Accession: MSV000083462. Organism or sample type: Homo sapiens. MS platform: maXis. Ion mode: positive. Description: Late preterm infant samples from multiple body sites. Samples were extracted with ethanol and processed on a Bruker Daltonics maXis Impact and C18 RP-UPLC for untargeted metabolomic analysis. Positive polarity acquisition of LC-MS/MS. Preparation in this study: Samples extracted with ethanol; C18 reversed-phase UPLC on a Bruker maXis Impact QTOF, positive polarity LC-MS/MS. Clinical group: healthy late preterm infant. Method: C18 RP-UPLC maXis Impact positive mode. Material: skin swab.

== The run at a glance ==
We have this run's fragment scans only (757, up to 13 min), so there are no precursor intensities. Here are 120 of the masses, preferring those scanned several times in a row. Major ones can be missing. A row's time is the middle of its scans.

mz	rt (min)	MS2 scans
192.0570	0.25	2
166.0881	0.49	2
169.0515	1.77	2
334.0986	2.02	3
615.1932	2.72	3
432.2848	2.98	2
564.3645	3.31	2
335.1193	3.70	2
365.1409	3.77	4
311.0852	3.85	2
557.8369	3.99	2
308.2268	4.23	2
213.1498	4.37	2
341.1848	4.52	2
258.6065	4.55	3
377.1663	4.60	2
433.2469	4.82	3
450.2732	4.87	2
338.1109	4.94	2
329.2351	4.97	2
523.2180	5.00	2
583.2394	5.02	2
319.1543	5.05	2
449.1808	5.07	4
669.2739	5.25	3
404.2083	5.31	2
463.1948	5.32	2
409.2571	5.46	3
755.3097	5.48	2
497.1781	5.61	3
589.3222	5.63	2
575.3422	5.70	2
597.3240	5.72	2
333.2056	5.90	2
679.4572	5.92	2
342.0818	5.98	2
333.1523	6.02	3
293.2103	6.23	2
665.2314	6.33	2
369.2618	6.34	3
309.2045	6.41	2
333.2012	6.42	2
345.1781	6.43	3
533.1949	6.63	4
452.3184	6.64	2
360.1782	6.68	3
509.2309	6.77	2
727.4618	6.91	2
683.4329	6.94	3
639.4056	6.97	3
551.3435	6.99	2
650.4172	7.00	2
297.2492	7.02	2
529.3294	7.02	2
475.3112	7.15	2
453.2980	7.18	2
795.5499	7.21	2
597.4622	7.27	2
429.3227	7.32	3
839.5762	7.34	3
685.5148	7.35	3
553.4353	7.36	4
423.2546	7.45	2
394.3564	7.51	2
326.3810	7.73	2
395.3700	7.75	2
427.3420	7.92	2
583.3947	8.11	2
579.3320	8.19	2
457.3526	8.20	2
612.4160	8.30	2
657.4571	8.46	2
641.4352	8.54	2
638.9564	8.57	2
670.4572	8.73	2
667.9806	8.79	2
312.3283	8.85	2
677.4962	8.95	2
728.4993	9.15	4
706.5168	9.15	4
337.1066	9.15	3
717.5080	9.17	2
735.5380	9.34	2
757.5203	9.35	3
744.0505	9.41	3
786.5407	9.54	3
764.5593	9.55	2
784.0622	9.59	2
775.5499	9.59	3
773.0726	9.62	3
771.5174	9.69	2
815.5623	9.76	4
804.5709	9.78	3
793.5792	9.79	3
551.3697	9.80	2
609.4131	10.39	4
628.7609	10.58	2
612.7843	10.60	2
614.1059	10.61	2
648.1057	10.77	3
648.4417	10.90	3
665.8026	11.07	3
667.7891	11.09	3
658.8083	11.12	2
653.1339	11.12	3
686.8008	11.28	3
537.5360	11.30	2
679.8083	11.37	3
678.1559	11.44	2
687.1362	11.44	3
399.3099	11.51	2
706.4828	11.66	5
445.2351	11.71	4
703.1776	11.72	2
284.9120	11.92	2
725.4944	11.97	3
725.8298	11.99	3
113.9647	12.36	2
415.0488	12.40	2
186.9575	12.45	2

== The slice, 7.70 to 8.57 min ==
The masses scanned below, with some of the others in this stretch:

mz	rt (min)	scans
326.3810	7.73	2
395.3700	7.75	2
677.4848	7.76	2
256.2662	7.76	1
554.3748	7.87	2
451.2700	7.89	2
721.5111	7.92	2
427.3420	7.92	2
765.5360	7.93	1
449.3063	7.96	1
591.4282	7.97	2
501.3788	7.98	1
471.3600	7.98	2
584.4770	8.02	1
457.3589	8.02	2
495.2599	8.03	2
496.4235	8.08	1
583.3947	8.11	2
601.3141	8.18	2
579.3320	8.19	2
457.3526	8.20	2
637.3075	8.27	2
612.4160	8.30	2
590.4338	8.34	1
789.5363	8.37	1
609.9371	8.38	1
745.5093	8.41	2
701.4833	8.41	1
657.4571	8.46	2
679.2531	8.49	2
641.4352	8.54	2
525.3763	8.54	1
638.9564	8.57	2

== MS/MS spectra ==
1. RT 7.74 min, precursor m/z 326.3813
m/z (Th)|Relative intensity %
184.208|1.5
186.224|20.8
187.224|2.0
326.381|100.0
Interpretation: Composition C22H48N+; not identified further. This scan alone may not settle the call.

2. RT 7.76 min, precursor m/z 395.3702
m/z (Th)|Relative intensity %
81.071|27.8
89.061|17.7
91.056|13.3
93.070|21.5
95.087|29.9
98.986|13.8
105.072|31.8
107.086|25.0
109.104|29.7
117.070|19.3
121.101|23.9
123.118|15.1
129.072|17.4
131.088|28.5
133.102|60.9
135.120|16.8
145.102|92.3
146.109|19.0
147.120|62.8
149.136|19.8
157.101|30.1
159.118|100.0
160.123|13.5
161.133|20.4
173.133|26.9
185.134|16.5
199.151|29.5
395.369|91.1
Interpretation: Ion C29H47+, likely [M+H-2H2O]+ of C29H50O2; structure open. Likely class: Steroids and steroid derivatives.
Peak assignments: 395.369 C29H47+ (precursor); 199.151 C15H19+; 185.134 C14H17+; 173.133 C13H17+; 161.133 C12H17+; 159.118 C12H15+; 157.101 C12H13+; 145.102 C11H13+; 133.102 C10H13+; 131.088 C10H11+; 129.072 C10H9+; 123.118 C9H15+; 121.101 C9H13+; 117.070 C9H9+; 107.086 C8H11+; 95.087 C7H11+; 93.070 C7H9+; 91.056 C7H7+; 81.071 C6H9+

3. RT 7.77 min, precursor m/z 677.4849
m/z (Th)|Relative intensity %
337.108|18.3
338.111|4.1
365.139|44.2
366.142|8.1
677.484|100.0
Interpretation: Tentative composition C34H70NaO11+. Another ion of the same compound would help confirm this.

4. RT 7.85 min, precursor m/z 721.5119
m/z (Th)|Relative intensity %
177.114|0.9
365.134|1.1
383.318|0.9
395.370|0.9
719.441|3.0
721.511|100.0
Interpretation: Tentative composition C36H74NaO12+. Another ion of the same compound would help confirm this.

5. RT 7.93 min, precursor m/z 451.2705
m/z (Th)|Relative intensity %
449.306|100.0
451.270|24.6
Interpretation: Tentative composition C23H40NaO7+. Another ion of the same compound would help confirm this. Some main peaks are unassigned, so the spectrum may be mixed.

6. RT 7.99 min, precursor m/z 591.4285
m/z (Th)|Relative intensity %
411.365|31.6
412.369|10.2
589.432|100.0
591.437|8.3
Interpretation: Tentative composition C35H59O7+. Some main peaks are unassigned, so the spectrum may be mixed.

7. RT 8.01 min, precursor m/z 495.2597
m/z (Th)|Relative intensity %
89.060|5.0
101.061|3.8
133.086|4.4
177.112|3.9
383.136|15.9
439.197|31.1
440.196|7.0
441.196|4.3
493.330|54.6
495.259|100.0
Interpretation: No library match. Formula: undetermined. Neutral losses: C4H8 to 439.197. Fragments with one fitting formula: 89.060 C4H9O2+.

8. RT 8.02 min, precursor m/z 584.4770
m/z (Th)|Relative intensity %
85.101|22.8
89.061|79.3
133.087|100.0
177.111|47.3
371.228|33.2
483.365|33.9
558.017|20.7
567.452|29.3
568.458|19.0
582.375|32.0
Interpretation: [M+NH4]+ of C30H62O9; a weak lead is CCCCCCCCCCCCCCOCCOCCOCCOCCOCCOCCOCCOCCO or something close to it. This scan alone may not settle the call.
Peak assignments: 567.452 C30H63O9+; 371.228 C16H35O9+; 177.111 C8H17O4+; 133.087 C6H13O3+; 89.061 C4H9O2+; 85.101 C6H13+

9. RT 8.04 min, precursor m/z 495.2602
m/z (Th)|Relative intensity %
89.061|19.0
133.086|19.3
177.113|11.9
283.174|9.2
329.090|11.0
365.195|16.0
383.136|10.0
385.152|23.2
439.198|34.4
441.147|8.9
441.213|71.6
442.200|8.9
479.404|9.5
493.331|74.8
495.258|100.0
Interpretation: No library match. Formula: undetermined. Neutral losses: C4H8 to 439.198. Fragments with one fitting formula: 89.061 C4H9O2+.

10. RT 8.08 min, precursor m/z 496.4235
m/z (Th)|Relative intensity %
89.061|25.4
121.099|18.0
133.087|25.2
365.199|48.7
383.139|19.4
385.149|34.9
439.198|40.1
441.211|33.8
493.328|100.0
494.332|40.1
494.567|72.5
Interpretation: Tentative composition C26H58NO7+. This scan alone may not settle the call. Some main peaks are unassigned, so the spectrum may be mixed.

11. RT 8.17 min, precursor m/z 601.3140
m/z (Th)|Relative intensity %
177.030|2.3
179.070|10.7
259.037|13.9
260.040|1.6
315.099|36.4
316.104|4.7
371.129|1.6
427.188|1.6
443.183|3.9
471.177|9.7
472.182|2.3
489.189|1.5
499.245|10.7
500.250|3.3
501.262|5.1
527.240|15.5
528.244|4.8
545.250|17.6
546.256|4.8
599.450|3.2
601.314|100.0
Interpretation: Ion C28H51NaO10P+, likely [M+Na]+ of C28H51O10P; structure open. This scan alone may not settle the call.
Peak assignments: 601.314 C28H51NaO10P+ (precursor); 545.250 C24H43NaO10P+; 527.240 C24H41NaO9P+; 489.189 C20H35NaO10P+; 471.177 C20H33NaO9P+; 443.183 C19H33NaO8P+; 427.188 C19H33NaO7P+

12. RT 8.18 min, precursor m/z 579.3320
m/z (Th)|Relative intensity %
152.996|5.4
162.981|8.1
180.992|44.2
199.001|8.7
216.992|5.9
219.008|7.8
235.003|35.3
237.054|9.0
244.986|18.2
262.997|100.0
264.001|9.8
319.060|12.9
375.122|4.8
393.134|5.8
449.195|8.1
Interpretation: Elutes with scan 11, and the two masses fit one molecule, C28H51O10P, as [M+Na]+ there and [M+H]+ here. That would make the ion C28H52O10P+.

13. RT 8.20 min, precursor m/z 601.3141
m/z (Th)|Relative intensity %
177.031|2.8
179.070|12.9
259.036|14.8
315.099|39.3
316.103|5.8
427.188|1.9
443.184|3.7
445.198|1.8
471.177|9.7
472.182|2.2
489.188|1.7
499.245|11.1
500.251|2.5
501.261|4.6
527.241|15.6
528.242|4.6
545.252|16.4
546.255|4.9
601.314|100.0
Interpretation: Ion C28H51NaO10P+, likely [M+Na]+ of C28H51O10P; structure open. This scan alone may not settle the call.
Peak assignments: 601.314 C28H51NaO10P+ (precursor); 545.252 C24H43NaO10P+; 527.241 C24H41NaO9P+; 489.188 C20H35NaO10P+; 471.177 C20H33NaO9P+; 443.184 C19H33NaO8P+; 427.188 C19H33NaO7P+

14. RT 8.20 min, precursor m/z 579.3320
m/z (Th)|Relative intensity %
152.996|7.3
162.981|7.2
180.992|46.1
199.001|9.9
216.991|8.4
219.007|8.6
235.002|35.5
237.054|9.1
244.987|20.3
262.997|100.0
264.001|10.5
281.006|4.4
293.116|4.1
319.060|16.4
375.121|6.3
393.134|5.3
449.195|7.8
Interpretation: Elutes with scan 11, and together they fit one molecule, C28H51O10P, as [M+Na]+ there and [M+H]+ here. So this ion is probably C28H52O10P+.

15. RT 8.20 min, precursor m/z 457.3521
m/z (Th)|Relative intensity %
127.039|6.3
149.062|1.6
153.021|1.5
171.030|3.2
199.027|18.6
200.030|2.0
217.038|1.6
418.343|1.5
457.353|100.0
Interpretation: Tentative composition C24H50NaO6+. Another ion of the same compound would help confirm this.

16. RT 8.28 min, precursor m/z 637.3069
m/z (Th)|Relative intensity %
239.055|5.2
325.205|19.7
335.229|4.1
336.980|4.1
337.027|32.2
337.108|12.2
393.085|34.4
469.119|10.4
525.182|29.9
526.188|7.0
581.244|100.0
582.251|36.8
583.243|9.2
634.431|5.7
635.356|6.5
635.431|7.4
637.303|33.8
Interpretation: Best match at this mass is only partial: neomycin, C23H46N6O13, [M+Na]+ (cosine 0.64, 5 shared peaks). Candidate ion formulas, none certain: C29H49O15+, score 0.45. Neutral losses: C4H8 to 581.244.

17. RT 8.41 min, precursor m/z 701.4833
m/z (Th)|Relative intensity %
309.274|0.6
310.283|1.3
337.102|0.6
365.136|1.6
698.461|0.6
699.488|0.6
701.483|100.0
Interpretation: Tentative composition C36H70NaO11+. This scan alone may not settle the call.

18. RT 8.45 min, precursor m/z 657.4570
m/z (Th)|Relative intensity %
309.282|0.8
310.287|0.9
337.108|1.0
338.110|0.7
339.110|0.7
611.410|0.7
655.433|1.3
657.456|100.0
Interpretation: Composition C34H66NaO10+; not identified further. This scan alone may not settle the call.

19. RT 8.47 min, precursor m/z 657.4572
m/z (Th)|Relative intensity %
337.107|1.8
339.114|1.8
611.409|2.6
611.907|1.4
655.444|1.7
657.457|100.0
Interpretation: Tentative composition C34H66NaO10+. This scan alone may not settle the call.

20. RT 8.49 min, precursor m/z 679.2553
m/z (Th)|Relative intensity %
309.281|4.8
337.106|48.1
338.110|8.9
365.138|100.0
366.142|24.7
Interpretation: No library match. Candidate ion formulas, none certain: C33H43O15+, score 0.17; C40H39O10+, score 0.11.

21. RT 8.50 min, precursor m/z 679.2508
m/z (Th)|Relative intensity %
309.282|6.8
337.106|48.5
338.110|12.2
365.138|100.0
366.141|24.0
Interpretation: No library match. Candidate ion formulas, none certain: C40H39O10+, score 0.10.

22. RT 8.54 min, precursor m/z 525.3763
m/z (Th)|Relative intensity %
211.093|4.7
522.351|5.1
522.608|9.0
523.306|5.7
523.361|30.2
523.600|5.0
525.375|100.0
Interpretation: Tentative composition C28H54NaO7+. This scan alone may not settle the call.

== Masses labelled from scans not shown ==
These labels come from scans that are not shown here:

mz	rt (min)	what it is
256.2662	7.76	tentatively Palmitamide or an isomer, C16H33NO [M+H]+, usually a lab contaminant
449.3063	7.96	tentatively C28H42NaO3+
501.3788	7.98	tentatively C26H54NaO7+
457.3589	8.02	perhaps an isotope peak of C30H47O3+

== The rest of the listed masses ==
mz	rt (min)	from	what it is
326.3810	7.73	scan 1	probably C22H48N+
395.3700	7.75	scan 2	probably C29H50O2 [M+H-2H2O]+
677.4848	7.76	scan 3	tentatively C34H70NaO11+
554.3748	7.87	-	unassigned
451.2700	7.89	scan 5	tentatively C23H40NaO7+ (the spectrum may be mixed)
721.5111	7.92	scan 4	tentatively C36H74NaO12+
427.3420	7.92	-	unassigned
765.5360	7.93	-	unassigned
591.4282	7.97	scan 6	tentatively C35H59O7+ (the spectrum may be mixed)
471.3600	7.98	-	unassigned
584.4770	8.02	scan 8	tentatively CCCCCCCCCCCCCCOCCOCCOCCOCCOCCOCCOCCOCCO or an isomer, C30H62O9 [M+NH4]+, usually a lab contaminant
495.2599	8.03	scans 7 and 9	unassigned
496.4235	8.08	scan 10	tentatively C26H58NO7+ (the spectrum may be mixed)
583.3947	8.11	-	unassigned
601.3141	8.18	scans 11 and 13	probably C28H51O10P [M+Na]+
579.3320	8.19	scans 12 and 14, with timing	probably [M+H]+ of the molecule that gives 601.3141 (C28H51O10P)
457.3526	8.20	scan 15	tentatively C24H50NaO6+
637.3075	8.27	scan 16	unassigned
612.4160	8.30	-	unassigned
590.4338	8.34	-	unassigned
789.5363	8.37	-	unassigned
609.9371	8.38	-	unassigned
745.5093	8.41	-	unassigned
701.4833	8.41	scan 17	tentatively C36H70NaO11+
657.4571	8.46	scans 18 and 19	probably C34H66NaO10+
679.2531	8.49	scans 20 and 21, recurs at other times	unassigned (perhaps background, or a peak's tail)
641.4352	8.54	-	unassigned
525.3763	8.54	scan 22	tentatively C28H54NaO7+
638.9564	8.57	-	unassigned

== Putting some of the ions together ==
- At 8.18 min, 2 masses probably come from one molecule, C28H51O10P: 601.3141 [M+Na]+ and 579.3320 [M+H]+.